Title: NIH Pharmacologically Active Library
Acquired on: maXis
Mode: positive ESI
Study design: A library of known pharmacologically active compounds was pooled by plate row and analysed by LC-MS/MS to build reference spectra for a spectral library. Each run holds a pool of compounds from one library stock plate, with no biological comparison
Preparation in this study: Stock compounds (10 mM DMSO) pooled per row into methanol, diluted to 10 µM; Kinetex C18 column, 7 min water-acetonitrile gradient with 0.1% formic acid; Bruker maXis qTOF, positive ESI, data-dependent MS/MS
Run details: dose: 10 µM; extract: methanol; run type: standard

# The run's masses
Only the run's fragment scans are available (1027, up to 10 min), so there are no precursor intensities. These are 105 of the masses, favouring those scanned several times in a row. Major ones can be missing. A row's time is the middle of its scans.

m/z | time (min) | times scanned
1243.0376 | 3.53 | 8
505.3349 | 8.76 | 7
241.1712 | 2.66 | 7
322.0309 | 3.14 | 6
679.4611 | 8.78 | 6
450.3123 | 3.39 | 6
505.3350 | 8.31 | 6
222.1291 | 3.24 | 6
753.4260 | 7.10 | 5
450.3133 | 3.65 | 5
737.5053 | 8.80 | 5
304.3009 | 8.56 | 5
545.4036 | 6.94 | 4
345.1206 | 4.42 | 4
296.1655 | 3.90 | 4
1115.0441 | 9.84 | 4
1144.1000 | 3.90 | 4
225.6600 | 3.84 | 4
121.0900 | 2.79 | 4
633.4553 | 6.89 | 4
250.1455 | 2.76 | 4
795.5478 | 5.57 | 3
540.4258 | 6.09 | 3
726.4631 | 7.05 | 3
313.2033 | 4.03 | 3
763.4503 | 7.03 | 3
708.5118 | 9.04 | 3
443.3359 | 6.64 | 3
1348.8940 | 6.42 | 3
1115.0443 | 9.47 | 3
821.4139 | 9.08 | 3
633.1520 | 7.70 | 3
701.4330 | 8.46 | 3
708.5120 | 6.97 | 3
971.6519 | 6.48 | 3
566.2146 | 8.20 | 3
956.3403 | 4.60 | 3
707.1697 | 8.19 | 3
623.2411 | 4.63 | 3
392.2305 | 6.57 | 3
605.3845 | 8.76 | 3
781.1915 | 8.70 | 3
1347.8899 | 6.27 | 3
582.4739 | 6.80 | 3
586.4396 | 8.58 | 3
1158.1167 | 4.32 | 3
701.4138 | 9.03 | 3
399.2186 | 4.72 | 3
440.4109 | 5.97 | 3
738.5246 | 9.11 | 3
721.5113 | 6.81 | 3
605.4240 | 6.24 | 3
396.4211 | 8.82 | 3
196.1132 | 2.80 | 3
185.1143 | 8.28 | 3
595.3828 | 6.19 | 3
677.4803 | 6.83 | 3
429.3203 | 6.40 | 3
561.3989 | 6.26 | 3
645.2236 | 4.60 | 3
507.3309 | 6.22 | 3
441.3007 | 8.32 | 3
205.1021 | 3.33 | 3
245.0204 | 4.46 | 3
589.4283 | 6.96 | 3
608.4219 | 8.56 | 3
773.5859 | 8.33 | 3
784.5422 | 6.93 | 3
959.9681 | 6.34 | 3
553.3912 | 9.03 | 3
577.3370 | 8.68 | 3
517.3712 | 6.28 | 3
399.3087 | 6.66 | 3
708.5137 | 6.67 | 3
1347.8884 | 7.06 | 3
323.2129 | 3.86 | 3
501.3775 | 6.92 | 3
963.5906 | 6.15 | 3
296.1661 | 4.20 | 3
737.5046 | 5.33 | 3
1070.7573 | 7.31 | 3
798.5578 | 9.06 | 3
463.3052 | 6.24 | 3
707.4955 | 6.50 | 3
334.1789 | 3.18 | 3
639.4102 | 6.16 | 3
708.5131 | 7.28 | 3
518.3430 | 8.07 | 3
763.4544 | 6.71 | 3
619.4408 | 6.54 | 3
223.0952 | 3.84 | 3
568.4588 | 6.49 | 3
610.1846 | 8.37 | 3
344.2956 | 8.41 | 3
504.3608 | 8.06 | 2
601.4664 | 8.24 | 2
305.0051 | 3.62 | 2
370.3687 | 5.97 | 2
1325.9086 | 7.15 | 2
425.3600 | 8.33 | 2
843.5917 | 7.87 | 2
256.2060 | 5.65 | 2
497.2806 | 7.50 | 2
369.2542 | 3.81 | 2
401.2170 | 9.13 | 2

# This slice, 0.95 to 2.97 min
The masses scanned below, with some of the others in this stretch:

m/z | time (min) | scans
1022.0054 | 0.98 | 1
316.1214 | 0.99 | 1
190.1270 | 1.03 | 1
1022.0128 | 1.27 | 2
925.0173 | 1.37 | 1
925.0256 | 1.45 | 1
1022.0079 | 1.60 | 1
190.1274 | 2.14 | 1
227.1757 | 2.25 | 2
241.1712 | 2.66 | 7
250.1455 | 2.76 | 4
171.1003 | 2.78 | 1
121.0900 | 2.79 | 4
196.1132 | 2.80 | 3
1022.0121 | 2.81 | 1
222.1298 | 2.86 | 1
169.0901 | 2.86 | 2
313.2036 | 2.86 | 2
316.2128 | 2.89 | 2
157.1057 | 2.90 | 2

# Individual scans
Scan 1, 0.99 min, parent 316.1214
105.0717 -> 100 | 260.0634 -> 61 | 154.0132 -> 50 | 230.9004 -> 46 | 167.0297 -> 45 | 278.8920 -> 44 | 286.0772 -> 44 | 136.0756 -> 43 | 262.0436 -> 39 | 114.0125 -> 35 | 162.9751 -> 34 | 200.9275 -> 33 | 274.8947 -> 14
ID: Ion formula probably C17H19ClN3O+. Some main peaks are unassigned, so the spectrum may be mixed.

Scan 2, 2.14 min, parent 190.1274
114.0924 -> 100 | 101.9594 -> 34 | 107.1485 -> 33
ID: Ion formula probably C9H20NOS+. This scan alone may not settle the call. Confidence 0.73.
Candidates for C9H19NOS [M+H]+, with the chance of each:
EPTC, CCCN(CCC)C(=O)SCC: 11%
none of these: 89%
Annotated peaks:
114.0924 C6H12NO+ (loss of C3H8S)

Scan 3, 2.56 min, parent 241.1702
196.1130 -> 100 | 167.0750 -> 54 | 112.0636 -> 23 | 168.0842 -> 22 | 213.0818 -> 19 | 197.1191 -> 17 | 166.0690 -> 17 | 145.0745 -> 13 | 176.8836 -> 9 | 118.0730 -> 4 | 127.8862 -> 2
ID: [M+H]+ of C16H20N2; best candidate, uncertain: pheniramine, CN(C)CCC(c1ccccc1)c1ccccn1. Some main peaks are unassigned, so the spectrum may be mixed.

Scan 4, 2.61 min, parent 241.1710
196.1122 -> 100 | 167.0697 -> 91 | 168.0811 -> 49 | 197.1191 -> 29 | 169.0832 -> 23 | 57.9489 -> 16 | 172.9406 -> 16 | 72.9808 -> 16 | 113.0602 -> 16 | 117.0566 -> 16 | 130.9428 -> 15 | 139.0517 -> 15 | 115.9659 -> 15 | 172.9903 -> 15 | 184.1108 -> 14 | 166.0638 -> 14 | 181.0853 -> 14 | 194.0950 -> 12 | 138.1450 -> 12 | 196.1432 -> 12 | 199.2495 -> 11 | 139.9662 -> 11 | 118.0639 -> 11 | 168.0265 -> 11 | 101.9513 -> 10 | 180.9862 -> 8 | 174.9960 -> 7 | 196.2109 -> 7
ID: Best structure, with high confidence: pheniramine, CN(C)CCC(c1ccccc1)c1ccccn1 (C16H20N2, [M+H]+). Some main peaks are unassigned, so the spectrum may be mixed.

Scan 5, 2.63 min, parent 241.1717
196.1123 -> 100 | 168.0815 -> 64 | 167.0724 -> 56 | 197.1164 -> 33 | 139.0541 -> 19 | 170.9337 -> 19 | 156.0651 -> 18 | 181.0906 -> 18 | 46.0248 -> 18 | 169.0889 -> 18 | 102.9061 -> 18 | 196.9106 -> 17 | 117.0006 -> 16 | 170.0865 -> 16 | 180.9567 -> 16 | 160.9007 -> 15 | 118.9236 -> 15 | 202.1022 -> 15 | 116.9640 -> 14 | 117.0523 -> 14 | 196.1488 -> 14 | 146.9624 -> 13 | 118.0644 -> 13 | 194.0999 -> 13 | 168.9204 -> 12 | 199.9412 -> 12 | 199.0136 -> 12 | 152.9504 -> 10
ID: Likely pheniramine, CN(C)CCC(c1ccccc1)c1ccccn1 (C16H20N2, [M+H]+). Some main peaks are unassigned, so the spectrum may be mixed.

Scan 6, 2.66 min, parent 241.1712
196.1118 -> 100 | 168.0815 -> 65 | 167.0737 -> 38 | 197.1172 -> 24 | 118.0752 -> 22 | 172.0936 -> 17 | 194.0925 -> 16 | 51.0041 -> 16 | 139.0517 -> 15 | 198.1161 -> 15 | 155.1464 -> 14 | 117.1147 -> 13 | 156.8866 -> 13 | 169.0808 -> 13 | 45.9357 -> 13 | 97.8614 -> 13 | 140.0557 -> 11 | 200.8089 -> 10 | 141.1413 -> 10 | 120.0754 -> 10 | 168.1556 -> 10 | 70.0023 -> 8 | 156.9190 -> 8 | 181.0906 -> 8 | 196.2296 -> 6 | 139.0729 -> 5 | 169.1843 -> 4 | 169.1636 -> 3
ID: Best structure, with high confidence: pheniramine, CN(C)CCC(c1ccccc1)c1ccccn1 (C16H20N2, [M+H]+).

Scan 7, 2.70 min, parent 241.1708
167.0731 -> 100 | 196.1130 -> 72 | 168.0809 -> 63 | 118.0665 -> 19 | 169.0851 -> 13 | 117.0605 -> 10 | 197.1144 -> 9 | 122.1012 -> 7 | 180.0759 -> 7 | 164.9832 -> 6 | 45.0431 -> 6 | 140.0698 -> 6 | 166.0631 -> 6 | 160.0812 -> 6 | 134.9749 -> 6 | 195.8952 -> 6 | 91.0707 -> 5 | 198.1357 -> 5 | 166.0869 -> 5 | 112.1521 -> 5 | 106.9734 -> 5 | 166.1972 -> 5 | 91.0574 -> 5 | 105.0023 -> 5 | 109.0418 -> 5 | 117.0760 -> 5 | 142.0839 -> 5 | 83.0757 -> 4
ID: Likely pheniramine, CN(C)CCC(c1ccccc1)c1ccccn1 (C16H20N2, [M+H]+). This scan alone may not settle the call. Confidence 0.79.
Candidates for C16H20N2 [M+H]+, with the chance of each:
pheniramine, CN(C)CCC(c1ccccc1)c1ccccn1: 79%
none of these: 21%
Annotated peaks:
118.0665 C8H8N+ (loss of C8H13N)
168.0809 C12H10N+ (piece *C(c1ccccc1)c1ccccn1)
196.1130 C14H14N+ (loss of C2H7N)

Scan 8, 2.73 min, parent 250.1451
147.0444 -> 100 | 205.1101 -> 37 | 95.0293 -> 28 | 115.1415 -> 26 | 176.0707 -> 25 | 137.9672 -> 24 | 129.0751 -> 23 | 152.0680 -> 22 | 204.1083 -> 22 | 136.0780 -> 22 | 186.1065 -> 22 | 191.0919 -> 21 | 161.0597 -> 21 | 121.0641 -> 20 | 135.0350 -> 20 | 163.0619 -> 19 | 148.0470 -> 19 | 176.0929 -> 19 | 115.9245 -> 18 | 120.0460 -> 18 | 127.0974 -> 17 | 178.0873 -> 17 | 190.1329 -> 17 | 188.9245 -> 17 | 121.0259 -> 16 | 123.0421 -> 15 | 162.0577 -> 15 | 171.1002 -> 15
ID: The ion is C14H20NO3+. This scan alone may not settle the call. Some main peaks are unassigned, so the spectrum may be mixed.

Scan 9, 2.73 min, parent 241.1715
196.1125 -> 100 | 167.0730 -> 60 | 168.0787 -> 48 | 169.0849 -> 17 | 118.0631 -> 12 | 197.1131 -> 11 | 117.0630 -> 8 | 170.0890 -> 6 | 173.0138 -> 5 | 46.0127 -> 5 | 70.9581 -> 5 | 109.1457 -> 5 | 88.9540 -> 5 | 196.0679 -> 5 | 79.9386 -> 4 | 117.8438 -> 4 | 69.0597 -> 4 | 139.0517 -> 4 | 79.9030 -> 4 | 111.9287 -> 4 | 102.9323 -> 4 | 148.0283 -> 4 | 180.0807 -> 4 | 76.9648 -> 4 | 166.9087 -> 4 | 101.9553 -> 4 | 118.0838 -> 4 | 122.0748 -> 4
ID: Likely pheniramine, CN(C)CCC(c1ccccc1)c1ccccn1 (C16H20N2, [M+H]+). This scan alone may not settle the call. Confidence 0.75.
Candidates for C16H20N2 [M+H]+, with the chance of each:
pheniramine, CN(C)CCC(c1ccccc1)c1ccccn1: 75%
none of these: 25%
Annotated peaks:
118.0631 C8H8N+ (loss of C8H13N)
168.0787 C12H10N+ (piece *C(c1ccccc1)c1ccccn1)
196.1125 C14H14N+ (loss of C2H7N)

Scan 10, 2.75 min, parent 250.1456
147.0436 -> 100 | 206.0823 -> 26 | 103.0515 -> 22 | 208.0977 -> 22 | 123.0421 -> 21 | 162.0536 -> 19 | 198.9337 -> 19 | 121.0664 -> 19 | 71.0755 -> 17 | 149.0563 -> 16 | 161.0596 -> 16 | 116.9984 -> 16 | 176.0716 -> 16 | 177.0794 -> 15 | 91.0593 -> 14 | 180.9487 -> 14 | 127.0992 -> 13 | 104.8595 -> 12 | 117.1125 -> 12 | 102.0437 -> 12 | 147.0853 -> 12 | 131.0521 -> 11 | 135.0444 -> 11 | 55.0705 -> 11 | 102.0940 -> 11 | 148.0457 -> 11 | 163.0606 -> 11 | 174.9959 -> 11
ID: Ion formula probably C14H20NO3+. Some main peaks are unassigned, so the spectrum may be mixed.

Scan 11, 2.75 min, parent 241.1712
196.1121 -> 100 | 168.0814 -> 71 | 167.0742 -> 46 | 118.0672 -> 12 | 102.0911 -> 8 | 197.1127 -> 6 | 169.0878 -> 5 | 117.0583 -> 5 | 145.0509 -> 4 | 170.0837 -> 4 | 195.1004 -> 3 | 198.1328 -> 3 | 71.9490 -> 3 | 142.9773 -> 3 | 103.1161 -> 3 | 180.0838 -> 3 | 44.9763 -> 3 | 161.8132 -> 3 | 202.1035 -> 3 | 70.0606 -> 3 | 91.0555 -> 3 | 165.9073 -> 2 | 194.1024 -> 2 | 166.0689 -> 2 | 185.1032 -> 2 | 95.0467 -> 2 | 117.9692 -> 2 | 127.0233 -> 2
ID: Likely pheniramine, CN(C)CCC(c1ccccc1)c1ccccn1 (C16H20N2, [M+H]+). This scan alone may not settle the call. Confidence 0.77.
Candidates for C16H20N2 [M+H]+, with the chance of each:
pheniramine, CN(C)CCC(c1ccccc1)c1ccccn1: 77%
none of these: 23%
Annotated peaks:
168.0814 C12H10N+ (piece *C(c1ccccc1)c1ccccn1)
196.1121 C14H14N+ (loss of C2H7N)

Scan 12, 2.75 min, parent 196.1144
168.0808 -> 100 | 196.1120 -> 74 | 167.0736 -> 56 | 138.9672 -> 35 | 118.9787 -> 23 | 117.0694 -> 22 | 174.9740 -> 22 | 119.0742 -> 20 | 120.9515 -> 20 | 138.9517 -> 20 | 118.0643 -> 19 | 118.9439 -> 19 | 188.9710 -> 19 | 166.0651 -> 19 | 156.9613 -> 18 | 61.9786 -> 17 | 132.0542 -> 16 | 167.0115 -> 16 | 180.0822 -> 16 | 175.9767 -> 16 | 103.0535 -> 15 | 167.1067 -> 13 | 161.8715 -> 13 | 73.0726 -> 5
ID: Ion C14H14N+, likely [M+H]+ of C14H13N; structure open. This scan alone may not settle the call. Confidence 0.81.
Candidates for C14H13N [M+H]+, with the chance of each:
9-ethylcarbazole, CCn1c2ccccc2c2ccccc21: 17%
none of these: 83%
Annotated peaks:
103.0535 C8H7+ (loss of C6H7N)
117.0694 C9H9+ (loss of C5H5N)
118.0643 C8H8N+ (loss of C6H6)
166.0651 C12H8N+ (loss of C2H6)
168.0808 C12H10N+ (loss of C2H4)
180.0822 C13H10N+ (loss of CH4)
196.1120 C14H14N+ (precursor)

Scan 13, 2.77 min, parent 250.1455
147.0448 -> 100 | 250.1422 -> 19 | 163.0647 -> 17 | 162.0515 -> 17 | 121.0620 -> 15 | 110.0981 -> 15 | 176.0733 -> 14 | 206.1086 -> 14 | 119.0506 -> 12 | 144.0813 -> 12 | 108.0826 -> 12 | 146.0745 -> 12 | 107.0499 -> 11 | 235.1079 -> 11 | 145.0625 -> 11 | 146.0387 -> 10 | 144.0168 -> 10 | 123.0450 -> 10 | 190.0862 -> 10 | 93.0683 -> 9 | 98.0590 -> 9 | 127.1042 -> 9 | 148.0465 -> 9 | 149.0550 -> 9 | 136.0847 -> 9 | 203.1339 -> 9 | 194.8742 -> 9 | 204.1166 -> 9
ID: Ion formula probably C14H20NO3+. Confidence 0.81.
Annotated peaks:
93.0683 C7H9+ (loss of C7H11NO3)
98.0590 C5H8NO+ (loss of C9H12O2)
107.0499 C7H7O+ (loss of C7H13NO2)
119.0506 C8H7O+ (loss of C6H13NO2)
123.0450 C7H7O2+ (loss of C7H13NO)
144.0813 C10H10N+ (loss of C4H10O3)
145.0625 C10H9O+ (loss of C4H11NO2)
147.0448 C9H7O2+ (loss of C5H13NO)
190.0862 C11H12NO2+ (loss of C3H8O)
250.1422 C14H20NO3+ (precursor)

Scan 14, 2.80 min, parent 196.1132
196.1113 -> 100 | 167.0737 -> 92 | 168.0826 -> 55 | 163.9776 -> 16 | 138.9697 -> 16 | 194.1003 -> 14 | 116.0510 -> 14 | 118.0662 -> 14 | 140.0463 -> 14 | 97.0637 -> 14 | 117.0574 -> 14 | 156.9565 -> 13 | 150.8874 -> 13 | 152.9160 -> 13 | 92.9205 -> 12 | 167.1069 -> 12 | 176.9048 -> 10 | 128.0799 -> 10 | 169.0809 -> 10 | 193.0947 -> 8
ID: Ion formula probably C14H14N+.

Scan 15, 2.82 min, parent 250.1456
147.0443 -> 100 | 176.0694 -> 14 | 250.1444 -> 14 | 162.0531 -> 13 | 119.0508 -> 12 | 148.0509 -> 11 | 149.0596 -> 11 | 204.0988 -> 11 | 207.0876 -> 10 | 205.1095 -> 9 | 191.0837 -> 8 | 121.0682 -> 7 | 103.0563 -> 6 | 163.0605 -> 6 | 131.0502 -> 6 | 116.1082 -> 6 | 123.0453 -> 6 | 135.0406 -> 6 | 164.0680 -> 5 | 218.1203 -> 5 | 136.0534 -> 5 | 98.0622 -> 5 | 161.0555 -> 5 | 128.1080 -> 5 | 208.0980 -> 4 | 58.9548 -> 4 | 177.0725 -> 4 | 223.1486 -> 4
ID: The ion is C14H20NO3+. Confidence 0.97.
Annotated peaks:
116.1082 C6H14NO+ (loss of C8H6O2)
123.0453 C7H7O2+ (loss of C7H13NO)
128.1080 C7H14NO+ (loss of C7H6O2)
131.0502 C9H7O+ (loss of C5H13NO2)
147.0443 C9H7O2+ (loss of C5H13NO)
149.0596 C9H9O2+ (loss of C5H11NO)
162.0531 C9H8NO2+ (loss of C5H12O)
176.0694 C10H10NO2+ (loss of C4H10O)
208.0980 C11H14NO3+ (loss of C3H6)
250.1444 C14H20NO3+ (precursor)

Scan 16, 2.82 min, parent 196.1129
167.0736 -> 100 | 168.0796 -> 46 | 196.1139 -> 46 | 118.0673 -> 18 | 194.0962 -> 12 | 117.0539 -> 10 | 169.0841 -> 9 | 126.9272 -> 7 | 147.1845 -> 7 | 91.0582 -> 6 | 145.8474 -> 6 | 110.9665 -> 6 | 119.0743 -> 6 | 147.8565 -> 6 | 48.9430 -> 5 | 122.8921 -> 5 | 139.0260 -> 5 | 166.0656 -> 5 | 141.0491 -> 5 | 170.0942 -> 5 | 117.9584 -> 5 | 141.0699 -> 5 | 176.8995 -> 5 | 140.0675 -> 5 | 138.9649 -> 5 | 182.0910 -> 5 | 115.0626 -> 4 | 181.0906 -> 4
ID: Ion C14H14N+, likely [M+H]+ of C14H13N; structure open. Confidence 0.88.
Candidates for C14H13N [M+H]+, with the chance of each:
9-ethylcarbazole, CCn1c2ccccc2c2ccccc21: 21%
none of these: 79%
Annotated peaks:
141.0699 C11H9+ (loss of C3H5N)
166.0656 C12H8N+ (loss of C2H6)
170.0942 C12H12N+ (loss of C2H2)

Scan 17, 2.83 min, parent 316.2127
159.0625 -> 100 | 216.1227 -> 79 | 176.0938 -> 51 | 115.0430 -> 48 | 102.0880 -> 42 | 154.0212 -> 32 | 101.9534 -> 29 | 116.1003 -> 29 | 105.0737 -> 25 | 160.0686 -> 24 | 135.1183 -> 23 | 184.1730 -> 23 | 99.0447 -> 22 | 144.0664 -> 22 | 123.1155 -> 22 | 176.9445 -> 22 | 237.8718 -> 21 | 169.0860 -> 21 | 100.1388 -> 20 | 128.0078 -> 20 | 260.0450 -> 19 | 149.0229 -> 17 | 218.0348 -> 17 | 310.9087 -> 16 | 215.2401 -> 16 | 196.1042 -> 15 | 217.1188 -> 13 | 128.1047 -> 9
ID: Ion C16H30NO5+, likely [M+H]+ of C16H29NO5; structure open. Some main peaks are unassigned, so the spectrum may be mixed.

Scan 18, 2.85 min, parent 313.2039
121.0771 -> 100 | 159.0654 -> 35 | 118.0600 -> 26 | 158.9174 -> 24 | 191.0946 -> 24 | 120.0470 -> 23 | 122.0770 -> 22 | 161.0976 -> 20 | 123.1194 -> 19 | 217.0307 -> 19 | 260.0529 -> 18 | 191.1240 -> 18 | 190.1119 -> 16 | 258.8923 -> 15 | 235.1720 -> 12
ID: Ion formula probably C18H25N4O+. Some main peaks are unassigned, so the spectrum may be mixed.

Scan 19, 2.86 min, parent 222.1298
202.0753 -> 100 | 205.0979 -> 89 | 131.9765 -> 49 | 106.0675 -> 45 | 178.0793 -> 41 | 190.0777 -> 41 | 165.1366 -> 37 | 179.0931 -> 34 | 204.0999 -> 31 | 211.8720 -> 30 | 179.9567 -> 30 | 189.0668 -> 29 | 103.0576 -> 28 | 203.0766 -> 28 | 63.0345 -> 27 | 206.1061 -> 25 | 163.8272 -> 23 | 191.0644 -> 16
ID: Ion formula probably C16H16N+. Some main peaks are unassigned, so the spectrum may be mixed.

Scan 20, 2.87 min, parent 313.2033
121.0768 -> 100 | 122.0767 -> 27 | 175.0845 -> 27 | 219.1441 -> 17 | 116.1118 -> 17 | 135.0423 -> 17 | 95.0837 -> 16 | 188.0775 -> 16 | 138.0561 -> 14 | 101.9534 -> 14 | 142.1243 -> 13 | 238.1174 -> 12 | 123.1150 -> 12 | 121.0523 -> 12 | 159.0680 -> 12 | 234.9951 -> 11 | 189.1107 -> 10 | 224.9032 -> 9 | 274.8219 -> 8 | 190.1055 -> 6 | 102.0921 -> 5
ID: [M+H]+ of C18H24N4O; best candidate, uncertain: COc1ccccc1N1CCN(CCNc2ccccn2)CC1. Confidence 0.66.
Candidates for C18H24N4O [M+H]+, with the chance of each:
COc1ccccc1N1CCN(CCNc2ccccn2)CC1: 66%
none of these: 34%
Annotated peaks:
95.0837 C7H11+
102.0921 C5H12NO+
121.0768 C7H9N2+ (loss of C11H16N2O)
123.1150 C9H15+ (loss of C9H10N4O)
175.0845 C10H11N2O+ (loss of C8H14N2)
189.1107 C10H13N4+ (loss of C8H12O)

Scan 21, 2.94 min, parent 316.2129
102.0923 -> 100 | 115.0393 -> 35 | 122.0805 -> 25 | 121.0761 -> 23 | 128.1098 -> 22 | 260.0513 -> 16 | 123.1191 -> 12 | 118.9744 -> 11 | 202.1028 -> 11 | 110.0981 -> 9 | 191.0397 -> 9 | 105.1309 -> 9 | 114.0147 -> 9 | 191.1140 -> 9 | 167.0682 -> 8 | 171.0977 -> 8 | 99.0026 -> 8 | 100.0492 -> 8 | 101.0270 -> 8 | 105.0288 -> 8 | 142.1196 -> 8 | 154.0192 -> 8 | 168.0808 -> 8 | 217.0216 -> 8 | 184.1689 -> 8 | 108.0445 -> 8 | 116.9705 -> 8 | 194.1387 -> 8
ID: Ion formula probably C16H30NO5+. This scan alone may not settle the call. Confidence 0.80.
Candidates, with the chance of each:
COC(=O)CCC(=O)OCCN1C(C)(C)CC(O)CC1(C)C as [M+H]+: 10%
CCC=CC[N+](C)(CCOC)CCOC(=O)CCC(=O)OC as [M]+: 5%
COC(=O)CCC(=O)OCCN1C(C)(C)CCC(O)C1(C)C as [M+H]+: 3%
none of these: 82%
Annotated peaks:
102.0923 C5H12NO+
108.0445 C6H6NO+
115.0393 C5H7O3+
122.0805 C4H12NO3+ (loss of C12H18O2)
167.0682 C9H11O3+
168.0808 C12H10N+
184.1689 C11H22NO+ (loss of C5H8O4)
194.1387 C8H20NO4+ (loss of C8H10O)

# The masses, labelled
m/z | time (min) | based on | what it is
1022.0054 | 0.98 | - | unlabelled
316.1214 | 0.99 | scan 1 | tentatively C17H19ClN3O+ (the spectrum may be mixed)
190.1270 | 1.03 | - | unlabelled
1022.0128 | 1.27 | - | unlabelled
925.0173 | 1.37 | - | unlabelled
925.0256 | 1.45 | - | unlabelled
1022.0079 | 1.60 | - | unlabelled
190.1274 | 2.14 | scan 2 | tentatively C9H20NOS+
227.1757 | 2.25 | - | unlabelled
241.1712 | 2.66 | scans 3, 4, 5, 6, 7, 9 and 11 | likely pheniramine, C16H20N2 [M+H]+ (the spectrum may be mixed)
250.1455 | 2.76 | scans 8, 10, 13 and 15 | probably C14H20NO3+ (the spectrum may be mixed)
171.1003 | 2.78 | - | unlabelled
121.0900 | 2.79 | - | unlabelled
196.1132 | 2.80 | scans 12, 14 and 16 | probably C14H13N [M+H]+
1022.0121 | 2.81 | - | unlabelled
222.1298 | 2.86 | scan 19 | tentatively C16H16N+ (the spectrum may be mixed)
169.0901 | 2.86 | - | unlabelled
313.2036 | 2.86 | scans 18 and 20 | tentatively COc1ccccc1N1CCN(CCNc2ccccn2)CC1, C18H24N4O [M+H]+
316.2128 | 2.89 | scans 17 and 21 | probably C16H29NO5 [M+H]+ (the spectrum may be mixed)
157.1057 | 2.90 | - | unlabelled